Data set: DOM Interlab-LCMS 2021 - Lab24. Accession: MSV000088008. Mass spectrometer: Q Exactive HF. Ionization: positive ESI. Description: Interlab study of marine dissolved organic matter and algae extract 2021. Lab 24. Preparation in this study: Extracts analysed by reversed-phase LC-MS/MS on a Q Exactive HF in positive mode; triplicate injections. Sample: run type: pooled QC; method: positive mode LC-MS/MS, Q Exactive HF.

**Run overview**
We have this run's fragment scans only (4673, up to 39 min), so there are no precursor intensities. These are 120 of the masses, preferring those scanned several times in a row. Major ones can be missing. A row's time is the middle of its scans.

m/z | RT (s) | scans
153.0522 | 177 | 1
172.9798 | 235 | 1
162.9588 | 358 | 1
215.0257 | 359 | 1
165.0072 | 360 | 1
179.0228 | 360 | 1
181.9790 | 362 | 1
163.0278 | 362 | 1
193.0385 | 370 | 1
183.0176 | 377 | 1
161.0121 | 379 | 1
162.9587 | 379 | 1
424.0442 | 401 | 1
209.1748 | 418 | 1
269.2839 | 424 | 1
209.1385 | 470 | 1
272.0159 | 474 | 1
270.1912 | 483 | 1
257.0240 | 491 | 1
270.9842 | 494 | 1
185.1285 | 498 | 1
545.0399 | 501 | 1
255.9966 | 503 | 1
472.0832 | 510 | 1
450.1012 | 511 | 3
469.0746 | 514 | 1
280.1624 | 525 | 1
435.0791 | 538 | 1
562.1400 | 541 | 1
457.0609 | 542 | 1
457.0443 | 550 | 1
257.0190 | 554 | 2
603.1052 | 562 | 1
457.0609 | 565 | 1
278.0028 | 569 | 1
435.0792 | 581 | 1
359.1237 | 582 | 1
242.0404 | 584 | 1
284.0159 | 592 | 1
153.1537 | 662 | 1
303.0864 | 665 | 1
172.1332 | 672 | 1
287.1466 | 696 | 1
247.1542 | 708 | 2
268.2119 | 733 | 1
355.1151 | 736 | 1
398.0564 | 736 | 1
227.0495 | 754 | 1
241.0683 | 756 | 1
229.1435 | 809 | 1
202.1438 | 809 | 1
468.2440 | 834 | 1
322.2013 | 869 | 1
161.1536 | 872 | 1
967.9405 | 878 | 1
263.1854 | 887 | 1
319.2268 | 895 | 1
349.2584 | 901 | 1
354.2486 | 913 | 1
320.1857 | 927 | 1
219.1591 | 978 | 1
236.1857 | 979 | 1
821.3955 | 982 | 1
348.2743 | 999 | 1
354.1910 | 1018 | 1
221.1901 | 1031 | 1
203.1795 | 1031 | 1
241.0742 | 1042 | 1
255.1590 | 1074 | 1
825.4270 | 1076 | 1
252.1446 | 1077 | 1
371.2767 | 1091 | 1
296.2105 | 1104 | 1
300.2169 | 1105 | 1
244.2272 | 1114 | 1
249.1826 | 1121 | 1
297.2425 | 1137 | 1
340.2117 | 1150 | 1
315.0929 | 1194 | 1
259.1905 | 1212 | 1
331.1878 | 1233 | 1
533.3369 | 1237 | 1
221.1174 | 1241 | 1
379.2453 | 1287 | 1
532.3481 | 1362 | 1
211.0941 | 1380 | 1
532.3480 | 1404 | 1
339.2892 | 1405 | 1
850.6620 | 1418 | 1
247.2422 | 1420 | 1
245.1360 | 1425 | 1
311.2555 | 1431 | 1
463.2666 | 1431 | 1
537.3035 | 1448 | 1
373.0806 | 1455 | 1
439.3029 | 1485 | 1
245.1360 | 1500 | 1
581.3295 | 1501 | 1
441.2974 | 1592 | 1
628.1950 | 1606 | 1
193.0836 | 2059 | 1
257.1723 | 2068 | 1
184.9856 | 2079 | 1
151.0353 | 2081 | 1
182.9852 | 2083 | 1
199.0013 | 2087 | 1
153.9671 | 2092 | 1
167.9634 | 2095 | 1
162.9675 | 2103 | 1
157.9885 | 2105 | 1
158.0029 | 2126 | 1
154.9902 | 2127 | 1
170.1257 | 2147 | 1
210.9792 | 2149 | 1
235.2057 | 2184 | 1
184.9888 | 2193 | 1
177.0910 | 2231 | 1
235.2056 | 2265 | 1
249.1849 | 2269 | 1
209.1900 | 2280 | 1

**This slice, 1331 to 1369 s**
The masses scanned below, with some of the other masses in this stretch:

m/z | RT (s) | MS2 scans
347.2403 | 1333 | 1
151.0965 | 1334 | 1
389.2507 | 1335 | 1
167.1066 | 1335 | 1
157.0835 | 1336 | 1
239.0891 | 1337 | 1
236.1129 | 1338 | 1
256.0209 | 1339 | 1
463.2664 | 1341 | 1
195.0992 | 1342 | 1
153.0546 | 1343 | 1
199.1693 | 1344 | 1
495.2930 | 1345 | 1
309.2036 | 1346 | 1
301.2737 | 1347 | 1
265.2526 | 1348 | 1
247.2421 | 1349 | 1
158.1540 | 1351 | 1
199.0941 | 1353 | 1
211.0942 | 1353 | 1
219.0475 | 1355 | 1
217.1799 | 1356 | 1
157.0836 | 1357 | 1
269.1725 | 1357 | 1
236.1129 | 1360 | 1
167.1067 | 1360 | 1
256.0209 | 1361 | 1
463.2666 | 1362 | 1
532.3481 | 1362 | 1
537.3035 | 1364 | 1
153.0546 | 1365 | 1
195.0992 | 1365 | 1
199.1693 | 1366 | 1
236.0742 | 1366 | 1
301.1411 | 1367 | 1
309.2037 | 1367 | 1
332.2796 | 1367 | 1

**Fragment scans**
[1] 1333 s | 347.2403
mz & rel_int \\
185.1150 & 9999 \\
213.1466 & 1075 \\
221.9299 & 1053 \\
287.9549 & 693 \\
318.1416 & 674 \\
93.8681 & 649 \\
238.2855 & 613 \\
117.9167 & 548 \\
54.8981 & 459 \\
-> Composition C16H36NaO6+; not identified further. (p = 0.97).
Assigned peaks:
- 213.1466: C10H22NaO3+ loss of C6H14O3
- 185.1150: C8H18NaO3+ loss of C8H18O3

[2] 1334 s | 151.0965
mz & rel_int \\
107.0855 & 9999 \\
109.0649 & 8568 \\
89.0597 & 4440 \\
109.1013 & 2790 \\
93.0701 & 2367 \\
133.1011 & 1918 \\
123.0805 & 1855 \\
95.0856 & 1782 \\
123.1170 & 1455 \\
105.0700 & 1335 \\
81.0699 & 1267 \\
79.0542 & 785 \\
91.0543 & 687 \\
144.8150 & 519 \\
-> C6H15O4+; most likely C6H14O4 as [M+H]+. No structure assigned. Much of the strong signal is not assigned to this ion.

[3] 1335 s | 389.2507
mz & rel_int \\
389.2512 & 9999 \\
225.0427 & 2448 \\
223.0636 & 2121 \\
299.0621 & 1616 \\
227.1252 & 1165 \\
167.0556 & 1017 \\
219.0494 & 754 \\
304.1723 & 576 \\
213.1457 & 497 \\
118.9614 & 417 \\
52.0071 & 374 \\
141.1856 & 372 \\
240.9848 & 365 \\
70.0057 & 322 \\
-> Reads as siloxane background ion. (p = 0.95)

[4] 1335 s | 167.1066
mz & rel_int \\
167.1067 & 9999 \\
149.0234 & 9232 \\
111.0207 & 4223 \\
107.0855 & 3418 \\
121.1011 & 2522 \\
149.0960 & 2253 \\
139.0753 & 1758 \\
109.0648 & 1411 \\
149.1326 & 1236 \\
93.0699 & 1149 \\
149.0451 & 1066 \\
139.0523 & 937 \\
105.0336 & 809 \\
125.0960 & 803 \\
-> C10H15O2+; most likely C10H14O2 as [M+H]+. No structure assigned.

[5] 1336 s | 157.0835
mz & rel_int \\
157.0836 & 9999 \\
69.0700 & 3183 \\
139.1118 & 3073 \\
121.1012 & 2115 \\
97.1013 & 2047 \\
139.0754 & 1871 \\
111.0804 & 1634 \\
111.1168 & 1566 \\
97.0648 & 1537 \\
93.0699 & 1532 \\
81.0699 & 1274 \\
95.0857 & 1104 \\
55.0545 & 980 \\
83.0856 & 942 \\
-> C6H14NaO3+; most likely C6H14O3 as [M+Na]+. No structure assigned.

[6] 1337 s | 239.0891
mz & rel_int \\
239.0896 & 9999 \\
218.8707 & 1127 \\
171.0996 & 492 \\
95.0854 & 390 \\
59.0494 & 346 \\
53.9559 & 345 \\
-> Best ion formula, uncertain: C10H16NaO5+. This ion alone may not settle the call.

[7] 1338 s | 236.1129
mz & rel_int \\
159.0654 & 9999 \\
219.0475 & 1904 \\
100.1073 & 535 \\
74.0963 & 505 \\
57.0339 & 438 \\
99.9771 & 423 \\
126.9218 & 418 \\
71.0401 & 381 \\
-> [M+NH4]+ of C9H14O6, probably triacetin, CC(=O)OCC(COC(C)=O)OC(C)=O. (p = 0.79).
Assigned peaks:
- 159.0654: C7H11O4+ loss of C2H7NO2
- 57.0339: C3H5O+ loss of C6H13NO5
Structure candidates for C9H14O6 [M+NH4]+, most likely first:
- triacetin, CC(=O)OCC(COC(C)=O)OC(C)=O 0.79
- 1,1-diacetyloxypropan-2-yl acetate, CC(=O)OC(C)C(OC(C)=O)OC(C)=O 0.08
- none of these 0.13

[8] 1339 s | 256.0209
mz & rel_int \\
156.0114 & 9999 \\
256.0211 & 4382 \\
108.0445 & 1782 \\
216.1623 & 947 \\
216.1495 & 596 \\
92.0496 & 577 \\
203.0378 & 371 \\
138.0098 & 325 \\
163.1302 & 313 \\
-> Tentatively Sulfathiazole, Nc1ccc(S(=O)(=O)Nc2nccs2)cc1 (C9H9N3O2S2, [M+H]+). (p = 0.65). Likely class: Benzene and substituted derivatives.
Assigned peaks:
- 256.0211: C9H10N3O2S2+ (precursor)
- 156.0114: C6H6NO2S+ loss of C3H4N2S
- 108.0445: C6H6NO+ loss of C3H4N2OS2
- 92.0496: C6H6N+ loss of C3H4N2O2S2
Structure candidates for C9H9N3O2S2 [M+H]+, most likely first:
- Sulfathiazole, Nc1ccc(S(=O)(=O)Nc2nccs2)cc1 0.65
- none of these 0.35

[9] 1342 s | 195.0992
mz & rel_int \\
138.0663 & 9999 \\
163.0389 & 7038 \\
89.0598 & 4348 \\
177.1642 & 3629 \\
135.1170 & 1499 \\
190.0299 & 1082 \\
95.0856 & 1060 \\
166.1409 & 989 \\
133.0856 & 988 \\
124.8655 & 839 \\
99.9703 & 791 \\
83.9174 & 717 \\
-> Fragments with one fitting formula: 138.0663 C6H8N3O+, 133.0856 C6H13O3+, 95.0856 C7H11+, 89.0598 C4H9O2+. Possible markers: 89.0598 (polyethylene glycol unit).

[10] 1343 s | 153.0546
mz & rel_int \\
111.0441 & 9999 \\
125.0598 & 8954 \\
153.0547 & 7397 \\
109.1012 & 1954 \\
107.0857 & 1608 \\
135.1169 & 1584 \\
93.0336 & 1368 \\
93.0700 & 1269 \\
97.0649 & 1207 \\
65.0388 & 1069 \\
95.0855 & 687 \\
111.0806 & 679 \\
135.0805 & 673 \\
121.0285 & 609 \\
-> C8H9O3+; most likely C8H8O3 as [M+H]+. No structure assigned. (p = 0.74).
Assigned peaks:
- 153.0547: C8H9O3+ (precursor)
- 125.0598: C7H9O2+ loss of CO
- 121.0285: C7H5O2+ loss of CH4O
- 111.0441: C6H7O2+ loss of C2H2O
- 97.0649: C6H9O+ loss of C2O2
- 93.0336: C6H5O+ loss of C2H4O2
- 65.0388: C5H5+ loss of C3H4O3

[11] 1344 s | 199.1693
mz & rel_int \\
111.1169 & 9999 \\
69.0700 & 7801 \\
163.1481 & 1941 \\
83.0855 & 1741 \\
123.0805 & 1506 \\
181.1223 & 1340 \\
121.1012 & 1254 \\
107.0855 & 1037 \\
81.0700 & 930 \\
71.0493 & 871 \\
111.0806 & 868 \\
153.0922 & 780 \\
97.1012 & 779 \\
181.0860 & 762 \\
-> C12H23O2+; most likely C12H22O2 as [M+H]+. No structure assigned. (p = 0.70).
Assigned peaks:
- 163.1481: C12H19+ loss of 2 H2O
- 121.1012: C9H13+
- 111.1169: C8H15+ loss of C4H8O2
- 111.0806: C7H11O+ loss of C5H12O
- 107.0855: C8H11+
- 97.1012: C7H13+ loss of C5H10O2
- 83.0855: C6H11+ loss of C6H12O2
- 81.0700: C6H9+ loss of C6H14O2
- 71.0493: C4H7O+ loss of C8H16O
- 69.0700: C5H9+ loss of C7H14O2

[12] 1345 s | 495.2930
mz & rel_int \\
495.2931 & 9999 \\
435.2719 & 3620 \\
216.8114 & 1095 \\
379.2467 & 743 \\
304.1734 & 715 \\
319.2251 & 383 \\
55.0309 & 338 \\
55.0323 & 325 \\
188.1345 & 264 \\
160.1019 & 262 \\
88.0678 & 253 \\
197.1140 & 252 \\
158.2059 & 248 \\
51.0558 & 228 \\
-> Best ion formula, uncertain: C25H44NaO8+. (p = 0.77).
Assigned peaks:
- 495.2931: C25H44NaO8+ (precursor)
- 435.2719: C23H40NaO6+ loss of C2H4O2
- 379.2467: C20H36NaO5+ loss of C5H8O3
- 319.2251: C18H32NaO3+ loss of C7H12O5
- 197.1140: C9H18NaO3+

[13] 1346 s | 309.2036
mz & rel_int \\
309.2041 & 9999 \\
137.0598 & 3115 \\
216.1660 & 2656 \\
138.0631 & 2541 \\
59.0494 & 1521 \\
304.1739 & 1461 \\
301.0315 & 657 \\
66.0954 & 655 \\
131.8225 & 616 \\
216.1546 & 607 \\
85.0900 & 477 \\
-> Composition C16H30NaO4+; not identified further. This ion alone may not settle the call.

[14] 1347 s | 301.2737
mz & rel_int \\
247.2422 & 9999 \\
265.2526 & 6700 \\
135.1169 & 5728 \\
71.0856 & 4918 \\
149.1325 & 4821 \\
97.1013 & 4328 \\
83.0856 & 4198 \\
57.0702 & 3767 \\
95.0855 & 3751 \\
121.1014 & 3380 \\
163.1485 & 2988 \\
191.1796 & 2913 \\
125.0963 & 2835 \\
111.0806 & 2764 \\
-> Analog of 16-hydroxypalmitic acid (O=C(O)CCCCCCCCCCCCCCCO); mass difference +28.0313, +C2H4. Formula C18H36O3, [M+H]+. Most simply C2H4 more (chain two carbons longer, or two methyls), position undetermined. The link is tentative.
Assigned peaks:
- 265.2526: C18H33O+ loss of 2 H2O
- 247.2422: C18H31+ loss of 3 H2O
- 163.1485: C12H19+
- 149.1325: C11H17+
- 135.1169: C10H15+
- 125.0963: C8H13O+
- 121.1014: C9H13+
- 111.0806: C7H11O+
- 97.1013: C7H13+
- 95.0855: C7H11+
- 83.0856: C6H11+
- 71.0856: C5H11+
- 57.0702: C4H9+

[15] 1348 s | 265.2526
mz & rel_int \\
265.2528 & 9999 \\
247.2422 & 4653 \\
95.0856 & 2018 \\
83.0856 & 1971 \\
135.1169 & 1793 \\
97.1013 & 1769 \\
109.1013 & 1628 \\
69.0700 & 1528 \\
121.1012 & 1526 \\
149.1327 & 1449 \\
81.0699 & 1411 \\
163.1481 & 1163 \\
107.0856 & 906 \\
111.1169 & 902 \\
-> Appears at about the same time as scan 14, and together they fit one molecule, C18H36O3, as [M+H]+ there and [M+H-2H2O]+ here. That would make the ion C18H33O+.
Assigned peaks:
- 265.2528: C18H33O+ (precursor)
- 247.2422: C18H31+ loss of H2O
- 163.1481: C12H19+ loss of C6H14O
- 149.1327: C11H17+ loss of C7H16O
- 135.1169: C10H15+ loss of C8H18O
- 121.1012: C9H13+ loss of C9H20O
- 111.1169: C8H15+ loss of C10H18O
- 109.1013: C8H13+ loss of C10H20O
- 107.0856: C8H11+ loss of C10H22O
- 97.1013: C7H13+ loss of C11H20O
- 95.0856: C7H11+ loss of C11H22O
- 83.0856: C6H11+ loss of C12H22O
- 81.0699: C6H9+ loss of C12H24O
- 69.0700: C5H9+ loss of C13H24O

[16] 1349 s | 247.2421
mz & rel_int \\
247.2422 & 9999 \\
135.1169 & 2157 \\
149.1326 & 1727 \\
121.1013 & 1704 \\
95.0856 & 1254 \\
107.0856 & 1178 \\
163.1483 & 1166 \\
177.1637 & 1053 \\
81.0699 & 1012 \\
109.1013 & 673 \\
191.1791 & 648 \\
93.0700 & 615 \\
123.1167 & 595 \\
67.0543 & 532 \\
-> Composition C18H31+; not identified further. (p = 1.00).
Assigned peaks:
- 247.2422: C18H31+ (precursor)
- 191.1791: C14H23+ loss of C4H8
- 177.1637: C13H21+ loss of C5H10
- 163.1483: C12H19+ loss of C6H12
- 149.1326: C11H17+ loss of C7H14
- 135.1169: C10H15+ loss of C8H16
- 123.1167: C9H15+ loss of C9H16
- 121.1013: C9H13+ loss of C9H18
- 109.1013: C8H13+ loss of C10H18
- 107.0856: C8H11+ loss of C10H20
- 95.0856: C7H11+ loss of C11H20
- 93.0700: C7H9+ loss of C11H22
- 81.0699: C6H9+ loss of C12H22
- 67.0543: C5H7+ loss of C13H24

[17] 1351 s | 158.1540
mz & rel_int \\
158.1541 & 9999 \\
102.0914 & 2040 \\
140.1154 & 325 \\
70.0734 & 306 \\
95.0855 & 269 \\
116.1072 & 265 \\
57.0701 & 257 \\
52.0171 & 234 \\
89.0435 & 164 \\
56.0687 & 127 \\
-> C9H20NO+; most likely C9H19NO as [M+H]+. No structure assigned. (p = 0.88).
Assigned peaks:
- 158.1541: C9H20NO+ (precursor)
- 116.1072: C6H14NO+ loss of C3H6
- 102.0914: C5H12NO+ loss of C4H8
- 95.0855: C7H11+
- 57.0701: C4H9+ loss of C5H11NO

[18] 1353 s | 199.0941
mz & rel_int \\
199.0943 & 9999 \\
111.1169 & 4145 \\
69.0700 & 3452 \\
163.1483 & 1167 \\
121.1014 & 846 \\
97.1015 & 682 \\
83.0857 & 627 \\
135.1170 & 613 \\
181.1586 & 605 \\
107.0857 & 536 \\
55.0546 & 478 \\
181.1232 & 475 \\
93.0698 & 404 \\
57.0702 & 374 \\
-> Best ion formula, uncertain: C8H16NaO4+. (p = 0.68).
Assigned peaks:
- 199.0943: C8H16NaO4+ (precursor)
- 107.0857: C8H11+
- 97.1015: C7H13+ loss of CH3NaO4
- 93.0698: C7H9+
- 83.0857: C6H11+ loss of C2H5NaO4
- 69.0700: C5H9+ loss of C3H7NaO4
- 57.0702: C4H9+ loss of C4H7NaO4
- 55.0546: C4H7+ loss of C4H9NaO4

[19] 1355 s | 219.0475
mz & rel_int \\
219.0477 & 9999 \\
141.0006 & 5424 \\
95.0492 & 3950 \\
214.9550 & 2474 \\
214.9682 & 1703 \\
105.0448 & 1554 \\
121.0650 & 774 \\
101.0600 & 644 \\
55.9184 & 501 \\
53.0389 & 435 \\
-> [M+H]+ of C12H10O2S, probably Diphenylsulfone, O=S(=O)(c1ccccc1)c1ccccc1. (p = 0.86). Likely class: Benzene and substituted derivatives.
Assigned peaks:
- 219.0477: C12H11O2S+ (precursor)
- 141.0006: C6H5O2S+ from *S(=O)(=O)c1ccccc1
- 121.0650: C8H9O+ loss of C4H2OS
- 95.0492: C6H7O+ loss of C6H4OS
- 53.0389: C4H5+ loss of C8H6O2S
Structure candidates for C12H10O2S [M+H]+, most likely first:
- Diphenylsulfone, O=S(=O)(c1ccccc1)c1ccccc1 0.86
- none of these 0.14

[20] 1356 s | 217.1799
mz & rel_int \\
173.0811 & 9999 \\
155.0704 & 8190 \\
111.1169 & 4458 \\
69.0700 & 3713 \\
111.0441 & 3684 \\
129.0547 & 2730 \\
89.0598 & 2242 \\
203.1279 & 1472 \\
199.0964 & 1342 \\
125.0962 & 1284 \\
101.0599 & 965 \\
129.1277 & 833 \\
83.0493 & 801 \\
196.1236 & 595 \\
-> C12H25O3+; most likely C12H24O3 as [M+H]+. No structure assigned.

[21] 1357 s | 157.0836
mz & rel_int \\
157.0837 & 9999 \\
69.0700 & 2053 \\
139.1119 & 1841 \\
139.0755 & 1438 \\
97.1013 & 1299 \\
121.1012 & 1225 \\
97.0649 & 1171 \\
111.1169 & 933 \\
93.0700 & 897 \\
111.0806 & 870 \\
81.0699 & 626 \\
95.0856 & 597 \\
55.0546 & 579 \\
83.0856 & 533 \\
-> C6H14NaO3+; most likely C6H14O3 as [M+Na]+. No structure assigned.

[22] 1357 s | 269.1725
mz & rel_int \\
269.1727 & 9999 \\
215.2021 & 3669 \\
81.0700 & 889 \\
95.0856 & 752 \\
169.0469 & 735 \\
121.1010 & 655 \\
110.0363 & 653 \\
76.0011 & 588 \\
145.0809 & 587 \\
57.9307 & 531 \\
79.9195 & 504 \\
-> No annotation.

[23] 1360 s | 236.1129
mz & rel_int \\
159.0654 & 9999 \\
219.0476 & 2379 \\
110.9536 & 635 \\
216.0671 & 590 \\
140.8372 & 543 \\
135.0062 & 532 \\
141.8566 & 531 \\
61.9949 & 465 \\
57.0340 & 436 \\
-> Composition C9H18NO6+; not identified further. This scan alone may not settle the call. (p = 0.95).
Assigned peaks:
- 159.0654: C7H11O4+ loss of C2H7NO2
- 57.0340: C3H5O+ loss of C6H13NO5
Structure candidates for C9H14O6 [M+NH4]+, most likely first:
- triacetin, CC(=O)OCC(COC(C)=O)OC(C)=O 0.47
- none of these 0.53

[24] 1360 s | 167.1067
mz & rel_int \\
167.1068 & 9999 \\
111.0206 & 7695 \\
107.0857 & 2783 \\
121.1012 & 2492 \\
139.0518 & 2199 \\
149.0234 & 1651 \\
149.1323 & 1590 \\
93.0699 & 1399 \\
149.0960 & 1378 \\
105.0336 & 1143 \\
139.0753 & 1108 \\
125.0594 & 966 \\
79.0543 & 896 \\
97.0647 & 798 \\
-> Composition C10H15O2+; not identified further.

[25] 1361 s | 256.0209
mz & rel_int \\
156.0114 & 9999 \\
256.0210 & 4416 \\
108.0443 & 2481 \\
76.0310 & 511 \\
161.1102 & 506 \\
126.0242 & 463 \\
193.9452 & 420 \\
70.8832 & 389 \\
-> [M+H]+ of C9H9N3O2S2, probably Sulfathiazole, Nc1ccc(S(=O)(=O)Nc2nccs2)cc1. (p = 0.81). Likely class: Benzene and substituted derivatives.
Assigned peaks:
- 256.0210: C9H10N3O2S2+ (precursor)
- 156.0114: C6H6NO2S+ from *S(=O)(=O)c1ccc(N)cc1
- 108.0443: C6H6NO+ loss of C3H4N2OS2
Structure candidates for C9H9N3O2S2 [M+H]+, most likely first:
- Sulfathiazole, Nc1ccc(S(=O)(=O)Nc2nccs2)cc1 0.81
- thiazosulfone, Nc1ccc(S(=O)(=O)c2cnc(N)s2)cc1 0.07
- none of these 0.12

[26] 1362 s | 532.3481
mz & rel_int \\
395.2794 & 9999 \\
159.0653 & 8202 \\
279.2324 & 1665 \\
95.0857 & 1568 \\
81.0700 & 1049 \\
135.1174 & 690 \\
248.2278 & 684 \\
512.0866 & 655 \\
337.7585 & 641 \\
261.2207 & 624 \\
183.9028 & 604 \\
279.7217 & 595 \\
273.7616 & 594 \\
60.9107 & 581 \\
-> C27H50NO9+; most likely C27H46O9 as [M+NH4]+. No structure assigned. (p = 0.95).
Assigned peaks:
- 395.2794: C23H39O5+ loss of C4H11NO4
- 279.2324: C18H31O2+
- 261.2207: C18H29O+
- 159.0653: C7H11O4+
- 135.1174: C10H15+
- 95.0857: C7H11+
- 81.0700: C6H9+

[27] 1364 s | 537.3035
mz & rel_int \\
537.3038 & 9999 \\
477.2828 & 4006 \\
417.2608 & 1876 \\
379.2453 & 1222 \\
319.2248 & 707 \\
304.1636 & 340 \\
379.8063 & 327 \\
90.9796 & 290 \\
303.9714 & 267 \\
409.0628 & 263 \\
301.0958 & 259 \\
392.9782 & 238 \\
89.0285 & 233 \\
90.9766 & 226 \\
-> Elutes with scan 26, and the two masses fit one molecule, C27H46O9, as [M+NH4]+ there and [M+Na]+ here. That would make the ion C27H46NaO9+.
Assigned peaks:
- 537.3038: C27H46NaO9+ (precursor)
- 477.2828: C25H42NaO7+ loss of C2H4O2
- 417.2608: C23H38NaO5+ loss of C4H8O4
- 379.2453: C20H36NaO5+ loss of C7H10O4
- 319.2248: C18H32NaO3+
- 90.9796: C3NaO2+

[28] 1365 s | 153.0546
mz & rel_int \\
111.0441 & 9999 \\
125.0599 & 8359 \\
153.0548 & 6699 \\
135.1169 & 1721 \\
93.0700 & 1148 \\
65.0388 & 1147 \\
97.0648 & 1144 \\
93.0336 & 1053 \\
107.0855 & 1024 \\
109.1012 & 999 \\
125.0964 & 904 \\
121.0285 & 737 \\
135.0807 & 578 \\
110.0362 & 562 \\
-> C8H9O3+; most likely C8H8O3 as [M+H]+. No structure assigned. (p = 0.72).
Assigned peaks:
- 153.0548: C8H9O3+ (precursor)
- 125.0599: C7H9O2+ loss of CO
- 121.0285: C7H5O2+ loss of CH4O
- 111.0441: C6H7O2+ loss of C2H2O
- 97.0648: C6H9O+ loss of C2O2
- 93.0336: C6H5O+ loss of C2H4O2
- 65.0388: C5H5+ loss of C3H4O3

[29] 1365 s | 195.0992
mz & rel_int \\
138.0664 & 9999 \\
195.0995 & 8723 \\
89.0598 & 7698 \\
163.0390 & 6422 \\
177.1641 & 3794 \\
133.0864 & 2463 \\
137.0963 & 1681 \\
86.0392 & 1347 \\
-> Fragments with one fitting formula: 138.0664 C6H8N3O+, 133.0864 C6H13O3+, 89.0598 C4H9O2+. Possible markers: 133.0864 (polyethylene glycol unit), 89.0598 (polyethylene glycol unit).

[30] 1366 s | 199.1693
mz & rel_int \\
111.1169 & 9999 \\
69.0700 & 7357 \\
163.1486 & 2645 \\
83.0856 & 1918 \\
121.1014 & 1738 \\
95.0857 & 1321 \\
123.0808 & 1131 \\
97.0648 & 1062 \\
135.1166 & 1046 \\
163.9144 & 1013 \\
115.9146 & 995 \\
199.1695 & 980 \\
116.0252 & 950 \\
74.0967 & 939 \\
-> C12H23O2+; most likely C12H22O2 as [M+H]+. No structure assigned. (p = 0.88).
Assigned peaks:
- 199.1695: C12H23O2+ (precursor)
- 163.1486: C12H19+ loss of 2 H2O
- 135.1166: C10H15+
- 121.1014: C9H13+
- 111.1169: C8H15+ loss of C4H8O2
- 97.0648: C6H9O+ loss of C6H14O
- 95.0857: C7H11+ loss of C5H12O2
- 83.0856: C6H11+ loss of C6H12O2
- 69.0700: C5H9+ loss of C7H14O2
Structure candidates for C12H22O2 [M+H]+, most likely first:
- 5-Dodecanolide, CCCCCCCC1CCCC(=O)O1 0.13
- none of these 0.87

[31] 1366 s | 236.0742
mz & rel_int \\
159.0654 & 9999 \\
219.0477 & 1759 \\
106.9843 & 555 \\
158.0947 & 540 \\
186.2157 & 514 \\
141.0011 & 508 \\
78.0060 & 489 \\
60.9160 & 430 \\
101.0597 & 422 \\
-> Best ion formula, uncertain: C12H14NO2S+. This ion alone may not settle the call. Much of the strong signal is not assigned to this ion.

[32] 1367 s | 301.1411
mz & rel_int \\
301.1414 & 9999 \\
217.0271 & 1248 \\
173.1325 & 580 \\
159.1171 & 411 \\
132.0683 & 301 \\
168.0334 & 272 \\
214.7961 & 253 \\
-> Composition C16H22NaO4+; not identified further. This ion alone may not settle the call.

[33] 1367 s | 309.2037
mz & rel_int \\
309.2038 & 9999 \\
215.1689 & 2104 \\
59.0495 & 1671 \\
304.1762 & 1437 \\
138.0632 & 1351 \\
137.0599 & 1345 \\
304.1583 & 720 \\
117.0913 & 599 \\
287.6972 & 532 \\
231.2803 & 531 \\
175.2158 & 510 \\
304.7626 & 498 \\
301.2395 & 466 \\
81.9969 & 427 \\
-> Composition C16H30NaO4+; not identified further. This ion alone may not settle the call.

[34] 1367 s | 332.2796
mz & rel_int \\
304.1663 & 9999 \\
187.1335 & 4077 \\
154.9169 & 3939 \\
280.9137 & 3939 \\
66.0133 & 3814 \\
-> Best ion formula, uncertain: C18H38NO4+.

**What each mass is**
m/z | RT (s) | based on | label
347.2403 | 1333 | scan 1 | C16H36NaO6+
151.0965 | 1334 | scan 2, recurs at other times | probably C6H14O4 [M+H]+ (the spectrum may be mixed) (perhaps background, or a peak's tail)
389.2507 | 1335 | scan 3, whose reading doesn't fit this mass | unknown
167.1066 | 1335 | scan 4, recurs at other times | probably C10H14O2 [M+H]+ (perhaps background, or a peak's tail)
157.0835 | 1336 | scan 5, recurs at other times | probably C6H14O3 [M+Na]+ (perhaps background, or a peak's tail)
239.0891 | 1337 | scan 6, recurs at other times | tentatively C10H16NaO5+ (perhaps background, or a peak's tail)
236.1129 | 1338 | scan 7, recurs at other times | likely triacetin, C9H14O6 [M+NH4]+ (perhaps background, or a peak's tail)
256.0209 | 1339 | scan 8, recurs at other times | tentatively Sulfathiazole, C9H9N3O2S2 [M+H]+, often an added standard (perhaps background, or a peak's tail)
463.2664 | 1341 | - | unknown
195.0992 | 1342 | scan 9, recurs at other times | unknown (perhaps background, or a peak's tail)
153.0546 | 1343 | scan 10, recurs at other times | probably C8H8O3 [M+H]+ (perhaps background, or a peak's tail)
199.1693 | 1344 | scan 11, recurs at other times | probably C12H22O2 [M+H]+ (perhaps background, or a peak's tail)
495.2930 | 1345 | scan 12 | tentatively C25H44NaO8+
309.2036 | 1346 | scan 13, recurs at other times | probably C16H30NaO4+ (perhaps background, or a peak's tail)
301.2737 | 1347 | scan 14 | probably C18H36O3 [M+H]+
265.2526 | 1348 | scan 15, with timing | probably [M+H-2H2O]+ of the molecule that gives 301.2737 (C18H36O3)
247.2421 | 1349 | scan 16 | C18H31+
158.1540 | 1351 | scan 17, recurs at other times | probably C9H19NO [M+H]+ (perhaps background, or a peak's tail)
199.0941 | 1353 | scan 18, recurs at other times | tentatively C8H16NaO4+ (perhaps background, or a peak's tail)
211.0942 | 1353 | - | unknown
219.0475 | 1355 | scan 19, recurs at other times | likely Diphenylsulfone, C12H10O2S [M+H]+, usually a lab contaminant (perhaps background, or a peak's tail)
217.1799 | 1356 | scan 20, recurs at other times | probably C12H24O3 [M+H]+ (perhaps background, or a peak's tail)
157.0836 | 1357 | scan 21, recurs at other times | probably C6H14O3 [M+Na]+ (perhaps background, or a peak's tail)
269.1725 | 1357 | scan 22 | unknown
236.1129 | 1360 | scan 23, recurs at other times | probably C9H18NO6+ (perhaps background, or a peak's tail)
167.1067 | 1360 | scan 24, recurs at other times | probably C10H15O2+ (perhaps background, or a peak's tail)
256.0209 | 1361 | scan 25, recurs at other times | likely Sulfathiazole, C9H9N3O2S2 [M+H]+, often an added standard (perhaps background, or a peak's tail)
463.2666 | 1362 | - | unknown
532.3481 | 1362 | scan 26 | probably C27H46O9 [M+NH4]+
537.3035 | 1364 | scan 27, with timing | probably [M+Na]+ of the molecule that gives 532.3481 (C27H46O9)
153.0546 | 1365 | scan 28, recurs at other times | probably C8H8O3 [M+H]+ (perhaps background, or a peak's tail)
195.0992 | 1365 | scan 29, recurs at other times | unknown (perhaps background, or a peak's tail)
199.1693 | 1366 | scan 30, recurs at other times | probably C12H22O2 [M+H]+ (perhaps background, or a peak's tail)
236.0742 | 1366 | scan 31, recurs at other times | tentatively C12H14NO2S+ (the spectrum may be mixed) (perhaps background, or a peak's tail)
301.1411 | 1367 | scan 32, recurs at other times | probably C16H22NaO4+ (perhaps background, or a peak's tail)
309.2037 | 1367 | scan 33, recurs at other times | probably C16H30NaO4+ (perhaps background, or a peak's tail)
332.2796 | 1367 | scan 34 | tentatively C18H38NO4+

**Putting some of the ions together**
- At 1347 s, 2 masses probably come from one molecule, C18H36O3: 301.2737 [M+H]+ and 265.2526 [M+H-2H2O]+.
- At 1362 s, 2 masses probably come from one molecule, C27H46O9: 532.3481 [M+NH4]+ and 537.3035 [M+Na]+.